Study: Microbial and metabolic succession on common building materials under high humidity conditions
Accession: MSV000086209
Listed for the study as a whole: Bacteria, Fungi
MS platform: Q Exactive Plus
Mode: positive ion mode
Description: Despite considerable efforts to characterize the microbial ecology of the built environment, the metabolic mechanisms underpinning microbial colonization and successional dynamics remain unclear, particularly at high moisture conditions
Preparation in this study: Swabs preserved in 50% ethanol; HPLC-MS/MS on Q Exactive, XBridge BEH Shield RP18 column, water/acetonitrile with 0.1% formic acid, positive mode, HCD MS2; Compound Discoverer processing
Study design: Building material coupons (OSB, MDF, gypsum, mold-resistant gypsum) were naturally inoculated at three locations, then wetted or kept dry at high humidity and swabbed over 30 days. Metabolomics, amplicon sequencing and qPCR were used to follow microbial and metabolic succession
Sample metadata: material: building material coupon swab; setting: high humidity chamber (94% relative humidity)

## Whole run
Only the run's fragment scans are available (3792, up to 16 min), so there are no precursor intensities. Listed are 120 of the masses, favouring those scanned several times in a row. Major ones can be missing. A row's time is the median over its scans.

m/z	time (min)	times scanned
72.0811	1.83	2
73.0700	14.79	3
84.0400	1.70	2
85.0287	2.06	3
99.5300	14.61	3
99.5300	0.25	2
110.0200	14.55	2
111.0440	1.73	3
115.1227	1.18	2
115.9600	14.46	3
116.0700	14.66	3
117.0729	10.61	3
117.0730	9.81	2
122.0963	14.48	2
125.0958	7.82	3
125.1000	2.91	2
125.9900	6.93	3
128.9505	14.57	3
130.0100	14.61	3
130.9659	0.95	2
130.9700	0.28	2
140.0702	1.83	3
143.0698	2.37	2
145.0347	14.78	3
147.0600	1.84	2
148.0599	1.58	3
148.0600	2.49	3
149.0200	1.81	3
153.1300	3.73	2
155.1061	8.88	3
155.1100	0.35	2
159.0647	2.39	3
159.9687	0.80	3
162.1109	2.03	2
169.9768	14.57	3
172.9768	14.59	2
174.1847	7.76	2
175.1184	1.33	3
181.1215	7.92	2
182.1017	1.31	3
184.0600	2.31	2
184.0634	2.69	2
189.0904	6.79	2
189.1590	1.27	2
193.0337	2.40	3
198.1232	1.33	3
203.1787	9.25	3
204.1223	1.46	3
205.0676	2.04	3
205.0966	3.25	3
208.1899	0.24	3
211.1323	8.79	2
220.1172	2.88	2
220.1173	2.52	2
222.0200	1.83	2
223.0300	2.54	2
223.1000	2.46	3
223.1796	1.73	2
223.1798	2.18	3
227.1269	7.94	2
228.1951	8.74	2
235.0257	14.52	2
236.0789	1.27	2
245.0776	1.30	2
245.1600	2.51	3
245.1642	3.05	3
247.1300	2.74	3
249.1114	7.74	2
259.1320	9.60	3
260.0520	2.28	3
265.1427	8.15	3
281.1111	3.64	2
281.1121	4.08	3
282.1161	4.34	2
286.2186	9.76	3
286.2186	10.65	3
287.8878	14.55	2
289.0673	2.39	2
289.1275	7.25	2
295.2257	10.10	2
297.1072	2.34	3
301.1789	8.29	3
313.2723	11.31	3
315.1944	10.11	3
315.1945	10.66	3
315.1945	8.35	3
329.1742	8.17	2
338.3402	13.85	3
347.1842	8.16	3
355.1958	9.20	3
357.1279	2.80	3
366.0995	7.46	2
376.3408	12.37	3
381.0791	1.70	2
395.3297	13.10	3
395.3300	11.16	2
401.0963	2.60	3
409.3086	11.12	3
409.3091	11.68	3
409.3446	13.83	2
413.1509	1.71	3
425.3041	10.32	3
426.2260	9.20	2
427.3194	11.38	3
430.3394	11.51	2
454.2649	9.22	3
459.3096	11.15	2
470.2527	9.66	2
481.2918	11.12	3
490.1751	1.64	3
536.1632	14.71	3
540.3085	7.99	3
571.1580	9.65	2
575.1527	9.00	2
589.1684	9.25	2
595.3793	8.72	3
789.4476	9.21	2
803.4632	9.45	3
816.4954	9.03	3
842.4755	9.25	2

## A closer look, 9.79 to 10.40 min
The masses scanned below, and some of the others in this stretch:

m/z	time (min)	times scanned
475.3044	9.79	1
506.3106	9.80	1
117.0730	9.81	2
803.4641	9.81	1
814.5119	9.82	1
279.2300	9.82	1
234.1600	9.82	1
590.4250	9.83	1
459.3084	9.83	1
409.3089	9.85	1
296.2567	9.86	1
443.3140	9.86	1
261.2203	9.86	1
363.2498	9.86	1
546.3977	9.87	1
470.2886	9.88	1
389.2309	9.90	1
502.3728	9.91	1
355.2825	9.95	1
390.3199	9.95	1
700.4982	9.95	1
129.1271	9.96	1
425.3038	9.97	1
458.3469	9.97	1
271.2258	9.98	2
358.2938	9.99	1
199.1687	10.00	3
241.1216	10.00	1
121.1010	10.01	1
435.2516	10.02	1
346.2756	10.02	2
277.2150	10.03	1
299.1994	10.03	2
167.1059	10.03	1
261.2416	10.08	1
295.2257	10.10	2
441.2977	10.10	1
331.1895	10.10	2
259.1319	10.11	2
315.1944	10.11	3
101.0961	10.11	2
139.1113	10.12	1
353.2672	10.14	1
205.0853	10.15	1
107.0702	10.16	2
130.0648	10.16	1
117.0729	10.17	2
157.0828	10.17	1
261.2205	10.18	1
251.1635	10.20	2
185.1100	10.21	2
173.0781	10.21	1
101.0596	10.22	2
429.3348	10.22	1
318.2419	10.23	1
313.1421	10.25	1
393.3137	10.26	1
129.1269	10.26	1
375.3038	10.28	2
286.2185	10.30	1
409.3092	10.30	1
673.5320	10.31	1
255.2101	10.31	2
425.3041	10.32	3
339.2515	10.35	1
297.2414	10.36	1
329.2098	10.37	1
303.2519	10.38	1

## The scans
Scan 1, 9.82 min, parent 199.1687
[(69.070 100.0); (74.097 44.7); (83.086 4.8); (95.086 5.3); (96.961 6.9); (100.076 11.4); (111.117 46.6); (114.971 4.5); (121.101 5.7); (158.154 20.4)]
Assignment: Ion C12H23O2+, likely [M+H]+ of C12H22O2; structure open. Estimated probability 0.94.
Fragment ions: 69.070 C5H9+ | 83.086 C6H11+ | 95.086 C7H11+ | 111.117 C8H15+ (loss of C4H8O2) | 121.101 C9H13+

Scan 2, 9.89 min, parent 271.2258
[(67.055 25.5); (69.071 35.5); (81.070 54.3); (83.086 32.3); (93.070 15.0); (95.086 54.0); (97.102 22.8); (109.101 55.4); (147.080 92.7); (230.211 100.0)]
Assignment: Ion C16H31O3+, likely [M+H]+ of C16H30O3; structure open. Estimated probability 0.80.
Fragment ions: 67.055 C5H7+ | 69.071 C5H9+ | 81.070 C6H9+ | 83.086 C6H11+ | 93.070 C7H9+ | 95.086 C7H11+ | 97.102 C7H13+ | 109.101 C8H13+

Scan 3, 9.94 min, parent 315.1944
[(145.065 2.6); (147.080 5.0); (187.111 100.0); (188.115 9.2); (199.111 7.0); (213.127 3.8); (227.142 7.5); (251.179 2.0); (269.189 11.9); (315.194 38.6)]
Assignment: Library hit: 1,4a-dimethyl-9-oxo-7-propan-2-yl-3,4,10,10a-tetrahydro-2H-phenanthrene-1-carboxylic acid; C20H26O3; [M+H]+; CC(C)c1ccc2c(c1)C(=O)CC1C(C)(C(=O)O)CCCC21C. Regioisomers cannot be ruled out by MS2.
Fragment ions: 145.065 C10H9O+ | 147.080 C10H11O+ | 187.111 C13H15O+ | 199.111 C14H15O+ | 213.127 C15H17O+ | 227.142 C16H19O+ (loss of C4H8O2) | 251.179 C19H23+ (loss of CH2O2 + H2O) | 269.189 C19H25O+ (loss of CH2O2) | 315.194 C20H27O3+ (precursor)

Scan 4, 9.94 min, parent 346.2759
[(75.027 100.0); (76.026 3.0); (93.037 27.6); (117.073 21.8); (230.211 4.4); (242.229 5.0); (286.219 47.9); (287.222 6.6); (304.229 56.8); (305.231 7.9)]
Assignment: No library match. Tentative formulas, best first: C19H40NO2S+, score 0.22. Losses from the precursor: C3H6 to 304.229.

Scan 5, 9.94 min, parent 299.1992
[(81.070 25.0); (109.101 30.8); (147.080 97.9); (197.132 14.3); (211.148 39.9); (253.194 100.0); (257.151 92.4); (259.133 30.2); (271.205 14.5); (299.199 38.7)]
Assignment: The ion is C20H27O2+. Estimated probability 0.99.
Candidates, with the chance of each: 16% CC(C)c1ccc2c(c1)CC1OC(=O)C3(C)CCCC2(C)C13 as [M+H]+ | 6% CC(C)(O)c1ccc2c(c1)CCC1C(C)(C(=O)O)CCCC21C as [M+H-H2O]+ | 6% CC(C)c1ccc2c(c1)C(O)CC1C(C)(C(=O)O)CCCC21C as [M+H-H2O]+ | 3% CC(C)c1ccc2c(c1)C1CC3C(C)(C)CCCC23C(=O)O1 as [M+H]+ (in silico) | 69% none of these
Fragment ions: 81.070 C6H9+ | 109.101 C8H13+ | 147.080 C10H11O+ | 197.132 C15H17+ | 211.148 C16H19+ (loss of C4H8O2) | 253.194 C19H25+ (loss of CH2O2) | 271.205 C19H27O+ (loss of CO) | 299.199 C20H27O2+ (precursor)

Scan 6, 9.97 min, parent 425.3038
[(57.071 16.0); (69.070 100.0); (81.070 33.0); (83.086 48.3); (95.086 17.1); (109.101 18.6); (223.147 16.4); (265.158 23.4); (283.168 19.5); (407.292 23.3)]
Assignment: The ion is C28H41O3+. Estimated probability 1.00.
Fragment ions: 57.071 C4H9+ | 69.070 C5H9+ | 81.070 C6H9+ | 83.086 C6H11+ | 95.086 C7H11+ | 109.101 C8H13+ | 265.158 C19H21O+ | 283.168 C19H23O2+

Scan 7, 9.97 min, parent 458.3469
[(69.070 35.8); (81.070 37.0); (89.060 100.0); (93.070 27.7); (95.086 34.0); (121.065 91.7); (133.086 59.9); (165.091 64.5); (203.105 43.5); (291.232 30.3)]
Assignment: Ion C25H48NO6+, likely [M+NH4]+ of C25H44O6; structure open. Estimated probability 0.94.
Candidates for C25H44O6 [M+NH4]+, with the chance of each: 15% CCCCCCC(C)(C)c1ccc(OCCOCCOCCOCCOCCO)cc1 | 12% CCCCCCCCCc1ccc(OCCOCCOCCOCCOCCO)cc1 | 73% none of these
Fragment ions: 69.070 C5H9+ | 81.070 C6H9+ | 93.070 C7H9+ | 95.086 C7H11+ | 121.065 C8H9O+ | 165.091 C10H13O2+

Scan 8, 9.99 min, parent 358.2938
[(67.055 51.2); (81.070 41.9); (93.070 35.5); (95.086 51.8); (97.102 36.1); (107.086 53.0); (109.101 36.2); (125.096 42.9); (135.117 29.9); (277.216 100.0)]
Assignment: The ion is C20H40NO4+. Estimated probability 0.97.
Fragment ions: 67.055 C5H7+ | 81.070 C6H9+ | 93.070 C7H9+ | 95.086 C7H11+ | 97.102 C7H13+ | 107.086 C8H11+ | 109.101 C8H13+ | 125.096 C8H13O+ | 135.117 C10H15+ | 277.216 C18H29O2+

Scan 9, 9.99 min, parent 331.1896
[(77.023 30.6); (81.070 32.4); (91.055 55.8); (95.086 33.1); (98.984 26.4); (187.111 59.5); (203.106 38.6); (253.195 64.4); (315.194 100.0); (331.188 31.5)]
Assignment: The ion is C20H27O4+. Estimated probability 0.99.
Fragment ions: 77.023 C2H5O3+ | 81.070 C6H9+ | 91.055 C7H7+ | 95.086 C7H11+ | 187.111 C13H15O+ | 203.106 C13H15O2+ | 253.195 C19H25+ (loss of CH2O4) | 331.188 C20H27O4+ (precursor)

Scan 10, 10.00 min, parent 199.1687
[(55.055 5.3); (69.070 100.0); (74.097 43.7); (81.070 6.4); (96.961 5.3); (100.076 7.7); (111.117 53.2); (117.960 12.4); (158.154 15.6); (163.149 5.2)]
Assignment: Ion C12H23O2+, likely [M+H]+ of C12H22O2; structure open. Estimated probability 0.96.
Fragment ions: 55.055 C4H7+ | 69.070 C5H9+ | 81.070 C6H9+ | 111.117 C8H15+ (loss of C4H8O2) | 163.149 C12H19+ (loss of 2 H2O)

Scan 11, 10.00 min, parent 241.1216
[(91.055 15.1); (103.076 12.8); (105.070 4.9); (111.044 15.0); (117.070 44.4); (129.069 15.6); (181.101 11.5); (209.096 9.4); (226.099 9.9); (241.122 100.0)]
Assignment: The ion is C16H17O2+. Estimated probability 1.00.
Fragment ions: 91.055 C7H7+ | 103.076 C5H11O2+ | 105.070 C8H9+ | 111.044 C6H7O2+ | 117.070 C9H9+ | 129.069 C10H9+ | 181.101 C14H13+ (loss of C2H4O2) | 209.096 C15H13O+ (loss of CH4O) | 226.099 C15H14O2+• | 241.122 C16H17O2+ (precursor)

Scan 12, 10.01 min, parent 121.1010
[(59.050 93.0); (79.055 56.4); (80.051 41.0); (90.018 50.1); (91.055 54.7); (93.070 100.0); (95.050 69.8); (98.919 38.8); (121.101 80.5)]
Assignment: The ion is C9H13+.

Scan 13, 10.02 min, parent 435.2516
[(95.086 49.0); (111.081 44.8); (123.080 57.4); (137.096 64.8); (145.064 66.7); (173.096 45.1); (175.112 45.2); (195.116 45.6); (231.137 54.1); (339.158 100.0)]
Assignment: The ion is C28H35O4+. Estimated probability 0.97.
Fragment ions: 95.086 C7H11+ | 111.081 C7H11O+ | 123.080 C8H11O+ | 137.096 C9H13O+ | 145.064 C10H9O+ | 173.096 C12H13O+ | 175.112 C12H15O+ | 195.116 C15H15+ | 231.137 C15H19O2+ | 339.158 C21H23O4+ (loss of C7H12)

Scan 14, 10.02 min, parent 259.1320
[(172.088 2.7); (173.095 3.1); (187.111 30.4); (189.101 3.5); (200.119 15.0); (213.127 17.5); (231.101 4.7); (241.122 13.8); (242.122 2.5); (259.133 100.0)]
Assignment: The ion is C16H19O3+. Estimated probability 1.00.
Fragment ions: 173.095 C12H13O+ (loss of C4H6O2) | 187.111 C13H15O+ (loss of C3H4O2) | 200.119 C14H16O+• | 213.127 C15H17O+ (loss of CH2O2) | 231.101 C14H15O3+ (loss of C2H4) | 241.122 C16H17O2+ (loss of H2O) | 259.133 C16H19O3+ (precursor)

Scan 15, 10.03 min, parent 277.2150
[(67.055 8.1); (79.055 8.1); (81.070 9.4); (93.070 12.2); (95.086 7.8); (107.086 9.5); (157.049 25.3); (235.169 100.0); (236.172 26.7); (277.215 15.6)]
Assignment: The ion is C18H29O2+. Estimated probability 1.00.
Fragment ions: 67.055 C5H7+ | 79.055 C6H7+ | 81.070 C6H9+ | 93.070 C7H9+ | 95.086 C7H11+ | 107.086 C8H11+ | 235.169 C15H23O2+ (loss of C3H6) | 277.215 C18H29O2+ (precursor)

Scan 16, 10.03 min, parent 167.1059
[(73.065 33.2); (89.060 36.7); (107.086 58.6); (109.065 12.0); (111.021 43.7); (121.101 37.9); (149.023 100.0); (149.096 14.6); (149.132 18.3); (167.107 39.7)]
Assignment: Ion C10H15O2+, likely [M+H]+ of C10H14O2; structure open. Estimated probability 0.93.
Candidates for C10H14O2 [M+H]+, with the chance of each: 10% C=C(C)C1CC(=O)C2(C)OC2C1 | 5% 3a,6-dimethyl-3,4,5,7a-tetrahydro-1-benzofuran-2-one, CC1=CC2OC(=O)CC2(C)CC1 | 3% Nepetalactone, CC1=COC(=O)C2C(C)CCC12 | 82% none of these
Fragment ions: 73.065 C4H9O+ (loss of C6H6O) | 107.086 C8H11+ (loss of C2H4O2) | 109.065 C7H9O+ (loss of C3H6O) | 121.101 C9H13+ (loss of CH2O2) | 149.096 C10H13O+ (loss of H2O) | 167.107 C10H15O2+ (precursor)

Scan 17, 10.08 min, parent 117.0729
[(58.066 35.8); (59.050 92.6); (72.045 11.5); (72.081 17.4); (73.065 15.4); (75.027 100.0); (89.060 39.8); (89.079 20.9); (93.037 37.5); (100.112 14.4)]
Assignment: Ion formula probably C6H13S+. A better scan would help confirm this. Much of the strong signal is not assigned to this ion.

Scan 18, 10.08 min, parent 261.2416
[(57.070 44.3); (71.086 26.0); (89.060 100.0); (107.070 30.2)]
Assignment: [M+H]+ of C15H32O3; probably 2-(2-undecoxyethoxy)ethanol, CCCCCCCCCCCOCCOCCO or a near isomer. Estimated probability 0.73.
Fragment ions: 57.070 C4H9+ | 71.086 C5H11+ | 107.070 C4H11O3+

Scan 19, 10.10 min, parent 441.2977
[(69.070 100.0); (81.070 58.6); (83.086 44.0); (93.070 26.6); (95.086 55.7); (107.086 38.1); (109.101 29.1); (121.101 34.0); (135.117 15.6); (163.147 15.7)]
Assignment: The ion is C28H41O4+. Estimated probability 0.99.
Fragment ions: 69.070 C5H9+ | 81.070 C6H9+ | 83.086 C6H11+ | 93.070 C7H9+ | 95.086 C7H11+ | 107.086 C8H11+ | 109.101 C8H13+ | 121.101 C9H13+ | 135.117 C10H15+ | 163.147 C12H19+

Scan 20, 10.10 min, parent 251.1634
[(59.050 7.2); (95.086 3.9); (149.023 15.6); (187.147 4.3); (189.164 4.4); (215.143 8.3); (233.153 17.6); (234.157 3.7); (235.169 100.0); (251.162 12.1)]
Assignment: The ion is C15H23O3+.

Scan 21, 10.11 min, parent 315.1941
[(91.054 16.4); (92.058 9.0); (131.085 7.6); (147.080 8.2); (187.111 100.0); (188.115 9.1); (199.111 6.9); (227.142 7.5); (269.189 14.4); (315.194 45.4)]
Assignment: Level 3: C20H26O3 | [M+H]+ | 1,4a-dimethyl-9-oxo-7-propan-2-yl-3,4,10,10a-tetrahydro-2H-phenanthrene-1-carboxylic acid or isomer | CC(C)c1ccc2c(c1)C(=O)CC1C(C)(C(=O)O)CCCC21C.
Fragment ions: 131.085 C10H11+ | 147.080 C10H11O+ | 187.111 C13H15O+ | 199.111 C14H15O+ | 227.142 C16H19O+ (loss of C4H8O2) | 269.189 C19H25O+ (loss of CH2O2) | 315.194 C20H27O3+ (precursor)

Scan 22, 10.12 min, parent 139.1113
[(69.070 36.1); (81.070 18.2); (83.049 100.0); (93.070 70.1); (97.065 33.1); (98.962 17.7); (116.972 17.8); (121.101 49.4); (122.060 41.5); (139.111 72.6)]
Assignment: The ion is C9H15O+. Estimated probability 1.00.
Fragment ions: 69.070 C5H9+ (loss of C4H6O) | 81.070 C6H9+ (loss of C3H6O) | 83.049 C5H7O+ (loss of C4H8) | 93.070 C7H9+ (loss of C2H6O) | 97.065 C6H9O+ (loss of C3H6) | 121.101 C9H13+ (loss of H2O) | 139.111 C9H15O+ (precursor)

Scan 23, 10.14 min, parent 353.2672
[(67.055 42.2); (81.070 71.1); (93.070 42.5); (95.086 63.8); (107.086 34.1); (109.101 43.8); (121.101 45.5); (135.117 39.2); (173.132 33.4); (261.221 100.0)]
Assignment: [M+H]+ of MG 18:3, C21H36O4. Estimated probability 0.93.
Fragment ions: 67.055 C5H7+ | 81.070 C6H9+ | 93.070 C7H9+ | 95.086 C7H11+ | 107.086 C8H11+ | 109.101 C8H13+ | 121.101 C9H13+ | 135.117 C10H15+ | 173.132 C13H17+ | 261.221 C18H29O+ (loss of C3H8O3)

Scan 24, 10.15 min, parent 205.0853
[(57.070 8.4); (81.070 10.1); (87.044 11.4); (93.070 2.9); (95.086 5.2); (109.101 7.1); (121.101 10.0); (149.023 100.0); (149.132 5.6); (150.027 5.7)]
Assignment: The ion is C12H13O3+. Estimated probability 1.00.
Fragment ions: 57.070 C4H9+ | 81.070 C6H9+ | 87.044 C4H7O2+ | 121.101 C9H13+ (loss of C3O3) | 149.023 C8H5O3+ (loss of C4H8)

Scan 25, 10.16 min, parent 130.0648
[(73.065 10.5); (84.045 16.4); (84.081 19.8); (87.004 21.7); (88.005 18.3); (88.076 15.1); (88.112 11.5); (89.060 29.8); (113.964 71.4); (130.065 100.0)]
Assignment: Ion formula probably C9H8N+. Possibly formed in the source. Much of the strong signal is not assigned to this ion.

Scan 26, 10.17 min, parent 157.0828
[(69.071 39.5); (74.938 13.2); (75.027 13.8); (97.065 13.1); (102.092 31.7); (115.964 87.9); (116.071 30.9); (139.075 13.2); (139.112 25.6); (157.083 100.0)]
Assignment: Ion formula probably C6H14NaO3+. Another ion of the same compound would help confirm this. Much of the strong signal is not assigned to this ion.

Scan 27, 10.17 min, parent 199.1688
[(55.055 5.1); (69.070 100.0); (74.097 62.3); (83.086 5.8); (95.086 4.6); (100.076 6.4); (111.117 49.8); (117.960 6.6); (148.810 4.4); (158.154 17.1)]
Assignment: Ion C12H23O2+, likely [M+H]+ of C12H22O2; structure open. Estimated probability 0.96.
Fragment ions: 55.055 C4H7+ | 69.070 C5H9+ | 83.086 C6H11+ | 95.086 C7H11+ | 111.117 C8H15+ (loss of C4H8O2)

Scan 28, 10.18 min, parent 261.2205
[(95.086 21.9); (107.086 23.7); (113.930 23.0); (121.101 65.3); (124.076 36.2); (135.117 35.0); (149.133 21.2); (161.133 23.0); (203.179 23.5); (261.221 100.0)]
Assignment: The ion is C18H29O+. Estimated probability 0.97.
Fragment ions: 95.086 C7H11+ | 107.086 C8H11+ | 121.101 C9H13+ | 135.117 C10H15+ | 149.133 C11H17+ | 161.133 C12H17+ | 203.179 C15H23+ (loss of C3H6O) | 261.221 C18H29O+ (precursor)

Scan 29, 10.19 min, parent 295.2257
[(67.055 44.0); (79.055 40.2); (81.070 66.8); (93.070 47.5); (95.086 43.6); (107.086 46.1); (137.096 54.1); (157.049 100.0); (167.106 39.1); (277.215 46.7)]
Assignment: Ion C18H31O3+, likely [M+H]+ of C18H30O3; structure open. Estimated probability 0.82.
Fragment ions: 67.055 C5H7+ | 79.055 C6H7+ | 81.070 C6H9+ | 93.070 C7H9+ | 95.086 C7H11+ | 107.086 C8H11+ | 137.096 C9H13O+ | 167.106 C10H15O2+ | 277.215 C18H29O2+ (loss of H2O)

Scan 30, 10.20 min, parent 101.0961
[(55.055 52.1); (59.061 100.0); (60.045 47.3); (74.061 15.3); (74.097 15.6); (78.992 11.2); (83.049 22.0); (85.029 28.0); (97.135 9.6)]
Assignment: Ion formula probably C6H13O+. Much of the strong signal is not assigned to this ion.

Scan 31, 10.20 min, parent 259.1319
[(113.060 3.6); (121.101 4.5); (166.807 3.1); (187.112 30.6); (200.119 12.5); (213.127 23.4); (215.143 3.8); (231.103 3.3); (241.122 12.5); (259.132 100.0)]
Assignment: The ion is C16H19O3+. Estimated probability 1.00.
Fragment ions: 113.060 C6H9O2+ | 121.101 C9H13+ | 187.112 C13H15O+ (loss of C3H4O2) | 200.119 C14H16O+• | 213.127 C15H17O+ (loss of CH2O2) | 215.143 C15H19O+ (loss of CO2) | 241.122 C16H17O2+ (loss of H2O) | 259.132 C16H19O3+ (precursor)

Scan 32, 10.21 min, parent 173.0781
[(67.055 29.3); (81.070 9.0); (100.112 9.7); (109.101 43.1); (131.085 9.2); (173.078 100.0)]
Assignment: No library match. No confident formula.

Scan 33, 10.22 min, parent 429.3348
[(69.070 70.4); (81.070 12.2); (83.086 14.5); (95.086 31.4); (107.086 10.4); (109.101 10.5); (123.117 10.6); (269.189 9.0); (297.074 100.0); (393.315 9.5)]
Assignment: Ion C28H45O3+, likely [M+H]+ of C28H44O3; structure open. Estimated probability 0.91. Likely class: Steroids and steroid derivatives.
Fragment ions: 69.070 C5H9+ | 81.070 C6H9+ | 83.086 C6H11+ | 95.086 C7H11+ | 107.086 C8H11+ | 109.101 C8H13+ | 123.117 C9H15+ | 393.315 C28H41O+ (loss of 2 H2O)

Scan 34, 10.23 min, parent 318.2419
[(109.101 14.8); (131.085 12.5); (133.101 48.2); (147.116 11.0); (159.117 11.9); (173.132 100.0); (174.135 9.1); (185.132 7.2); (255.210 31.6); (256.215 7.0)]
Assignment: Tentatively dehydroabietic acid, CC(C)c1ccc2c(c1)CCC1C(C)(C(=O)O)CCCC21C or a related isomer (C20H28O2, [M+NH4]+). Estimated probability 0.55.
Candidates for C20H28O2 [M+NH4]+, with the chance of each: 33% dehydroabietic acid, CC(C)c1ccc2c(c1)CCC1C(C)(C(=O)O)CCCC21C | 11% CC(C)c1ccc2c(c1)CCC1C(C)(OC=O)CCCC21C | 3% CC(C)c1ccc2c(c1)CCC1C2(C)CCC(O)C1(C)C=O | 53% none of these
Fragment ions: 109.101 C8H13+ | 131.085 C10H11+ | 133.101 C10H13+ | 147.116 C11H15+ | 159.117 C12H15+ | 173.132 C13H17+ | 185.132 C14H17+ | 255.210 C19H27+ (loss of CH5NO2)

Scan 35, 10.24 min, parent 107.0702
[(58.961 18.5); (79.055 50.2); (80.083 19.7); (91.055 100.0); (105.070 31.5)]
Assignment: The ion is C4H11O3+. A better scan would help confirm this. Much of the strong signal is not assigned to this ion.

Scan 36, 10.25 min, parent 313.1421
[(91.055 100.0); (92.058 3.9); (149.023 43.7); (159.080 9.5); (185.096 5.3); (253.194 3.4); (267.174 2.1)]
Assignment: The ion is C19H21O4+. Estimated probability 1.00.
Fragment ions: 91.055 C7H7+ | 149.023 C8H5O3+ | 159.080 C11H11O+ | 185.096 C13H13O+

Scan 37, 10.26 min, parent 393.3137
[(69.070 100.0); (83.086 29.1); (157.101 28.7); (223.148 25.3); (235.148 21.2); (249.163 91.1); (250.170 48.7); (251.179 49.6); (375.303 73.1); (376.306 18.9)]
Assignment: The ion is C28H41O+. Estimated probability 0.97.
Fragment ions: 69.070 C5H9+ | 83.086 C6H11+ | 157.101 C12H13+ | 223.148 C17H19+ | 235.148 C18H19+ | 249.163 C19H21+ | 251.179 C19H23+ | 375.303 C28H39+ (loss of H2O)

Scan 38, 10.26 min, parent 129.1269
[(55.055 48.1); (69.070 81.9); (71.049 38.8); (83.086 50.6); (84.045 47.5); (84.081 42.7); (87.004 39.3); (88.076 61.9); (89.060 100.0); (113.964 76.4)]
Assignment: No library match. No confident formula. Losses from the precursor: C2H6O to 83.086. Fragments with one fitting formula: 84.081 C5H10N+, 83.086 C6H11+, 71.049 C4H7O+, 69.070 C5H9+, 55.055 C4H7+. Commonly read as 84.081 (lysine or pipecolate immonium), though other structures fit.

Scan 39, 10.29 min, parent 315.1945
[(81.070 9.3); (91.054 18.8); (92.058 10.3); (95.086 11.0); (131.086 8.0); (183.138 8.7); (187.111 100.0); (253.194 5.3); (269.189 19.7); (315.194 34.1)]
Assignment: C20H26O3, [M+H]+: 1,4a-dimethyl-9-oxo-7-propan-2-yl-3,4,10,10a-tetrahydro-2H-phenanthrene-1-carboxylic acid or an isomer (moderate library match). CC(C)c1ccc2c(c1)C(=O)CC1C(C)(C(=O)O)CCCC21C.
Fragment ions: 131.086 C10H11+ | 187.111 C13H15O+ | 315.194 C20H27O3+ (precursor)

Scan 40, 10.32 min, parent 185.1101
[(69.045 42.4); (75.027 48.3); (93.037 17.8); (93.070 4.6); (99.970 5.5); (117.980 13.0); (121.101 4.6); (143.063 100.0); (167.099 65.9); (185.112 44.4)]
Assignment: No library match. No confident formula. Losses from the precursor: H2O to 167.099, C3H6 to 143.063. Fragments with one fitting formula: 69.045 C3H5N2+.

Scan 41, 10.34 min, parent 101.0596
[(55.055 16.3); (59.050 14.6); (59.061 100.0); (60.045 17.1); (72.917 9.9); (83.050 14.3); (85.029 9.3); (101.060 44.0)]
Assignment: The ion is C5H9O2+. A better scan would help confirm this.

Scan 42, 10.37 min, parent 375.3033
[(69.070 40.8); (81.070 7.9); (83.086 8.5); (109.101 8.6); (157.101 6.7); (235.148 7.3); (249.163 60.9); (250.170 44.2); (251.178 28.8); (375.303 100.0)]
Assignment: The ion is C28H39+. Estimated probability 1.00.
Fragment ions: 69.070 C5H9+ | 81.070 C6H9+ | 83.086 C6H11+ | 109.101 C8H13+ | 157.101 C12H13+ | 235.148 C18H19+ | 249.163 C19H21+ | 375.303 C28H39+ (precursor)

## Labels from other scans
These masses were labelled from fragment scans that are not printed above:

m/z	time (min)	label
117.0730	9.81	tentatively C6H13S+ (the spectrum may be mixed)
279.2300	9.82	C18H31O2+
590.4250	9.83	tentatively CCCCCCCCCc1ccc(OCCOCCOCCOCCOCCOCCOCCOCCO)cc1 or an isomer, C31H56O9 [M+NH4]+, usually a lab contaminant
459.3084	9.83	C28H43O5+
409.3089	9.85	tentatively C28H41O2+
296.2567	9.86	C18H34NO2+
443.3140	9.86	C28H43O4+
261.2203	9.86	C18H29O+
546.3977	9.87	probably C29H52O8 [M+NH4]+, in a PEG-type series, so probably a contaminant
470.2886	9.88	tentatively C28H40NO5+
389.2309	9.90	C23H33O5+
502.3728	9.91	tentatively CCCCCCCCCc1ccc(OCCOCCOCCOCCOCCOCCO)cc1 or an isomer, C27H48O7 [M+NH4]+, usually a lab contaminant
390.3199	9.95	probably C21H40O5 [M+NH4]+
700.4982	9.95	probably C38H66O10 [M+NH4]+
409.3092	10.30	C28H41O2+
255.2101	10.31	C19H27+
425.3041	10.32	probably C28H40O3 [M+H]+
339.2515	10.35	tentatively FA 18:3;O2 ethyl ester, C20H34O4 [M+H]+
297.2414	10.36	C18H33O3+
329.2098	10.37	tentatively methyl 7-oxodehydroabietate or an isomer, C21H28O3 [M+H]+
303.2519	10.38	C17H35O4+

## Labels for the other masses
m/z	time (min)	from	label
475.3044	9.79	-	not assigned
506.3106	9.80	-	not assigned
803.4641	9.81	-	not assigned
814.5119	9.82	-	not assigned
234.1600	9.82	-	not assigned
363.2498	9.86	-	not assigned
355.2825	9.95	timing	probably [M+H-H2O]+ of the molecule that gives 390.3199 (C21H40O5)
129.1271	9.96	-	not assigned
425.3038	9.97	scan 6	C28H41O3+
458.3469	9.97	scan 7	probably C25H44O6 [M+NH4]+, in a PEG-type series, so probably a contaminant
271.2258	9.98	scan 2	probably C16H30O3 [M+H]+
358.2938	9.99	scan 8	C20H40NO4+
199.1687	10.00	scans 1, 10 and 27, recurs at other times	probably C12H22O2 [M+H]+ (perhaps background, or a peak's tail)
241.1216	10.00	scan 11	C16H17O2+
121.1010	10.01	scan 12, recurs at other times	probably C9H13+ (perhaps background, or a peak's tail)
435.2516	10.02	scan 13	C28H35O4+
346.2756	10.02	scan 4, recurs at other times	not assigned (perhaps background, or a peak's tail)
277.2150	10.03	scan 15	C18H29O2+
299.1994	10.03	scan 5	C20H27O2+
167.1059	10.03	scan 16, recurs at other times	probably C10H14O2 [M+H]+ (perhaps background, or a peak's tail)
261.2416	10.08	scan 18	likely 2-(2-undecoxyethoxy)ethanol or an isomer, C15H32O3 [M+H]+, usually a lab contaminant
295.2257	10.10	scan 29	probably C18H30O3 [M+H]+
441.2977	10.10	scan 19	C28H41O4+
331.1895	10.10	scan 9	C20H27O4+
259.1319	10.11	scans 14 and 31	C16H19O3+
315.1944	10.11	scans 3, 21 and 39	putatively 1,4a-dimethyl-9-oxo-7-propan-2-yl-3,4,10,10a-tetrahydro-2H-phenanthrene-1-carboxylic acid, C20H26O3 [M+H]+
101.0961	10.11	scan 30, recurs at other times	tentatively C6H13O+ (the spectrum may be mixed) (perhaps background, or a peak's tail)
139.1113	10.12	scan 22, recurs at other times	C9H15O+ (perhaps background, or a peak's tail)
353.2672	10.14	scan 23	MG 18:3, C21H36O4 [M+H]+
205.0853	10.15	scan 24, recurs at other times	C12H13O3+ (perhaps background, or a peak's tail)
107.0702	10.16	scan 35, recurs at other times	probably C4H11O3+ (the spectrum may be mixed) (perhaps background, or a peak's tail)
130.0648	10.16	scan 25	tentatively C9H8N+ (the spectrum may be mixed)
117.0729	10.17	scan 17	tentatively C6H13S+ (the spectrum may be mixed)
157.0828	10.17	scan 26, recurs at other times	tentatively C6H14NaO3+ (the spectrum may be mixed) (perhaps background, or a peak's tail)
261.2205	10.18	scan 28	C18H29O+
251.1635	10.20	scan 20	probably C15H23O3+
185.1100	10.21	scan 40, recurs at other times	not assigned (perhaps background, or a peak's tail)
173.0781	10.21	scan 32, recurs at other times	not assigned (perhaps background, or a peak's tail)
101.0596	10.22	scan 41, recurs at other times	probably C5H9O2+ (perhaps background, or a peak's tail)
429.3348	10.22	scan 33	probably C28H44O3 [M+H]+
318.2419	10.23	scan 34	tentatively dehydroabietic acid or an isomer, C20H28O2 [M+NH4]+
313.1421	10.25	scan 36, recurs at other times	C19H21O4+ (perhaps background, or a peak's tail)
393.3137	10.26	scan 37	C28H41O+
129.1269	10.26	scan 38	not assigned
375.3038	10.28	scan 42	C28H39+
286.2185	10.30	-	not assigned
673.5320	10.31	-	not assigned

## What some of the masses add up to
- At 9.95 min, 2 masses probably come from one molecule, C21H40O5: 390.3199 [M+NH4]+ and 355.2825 [M+H-H2O]+.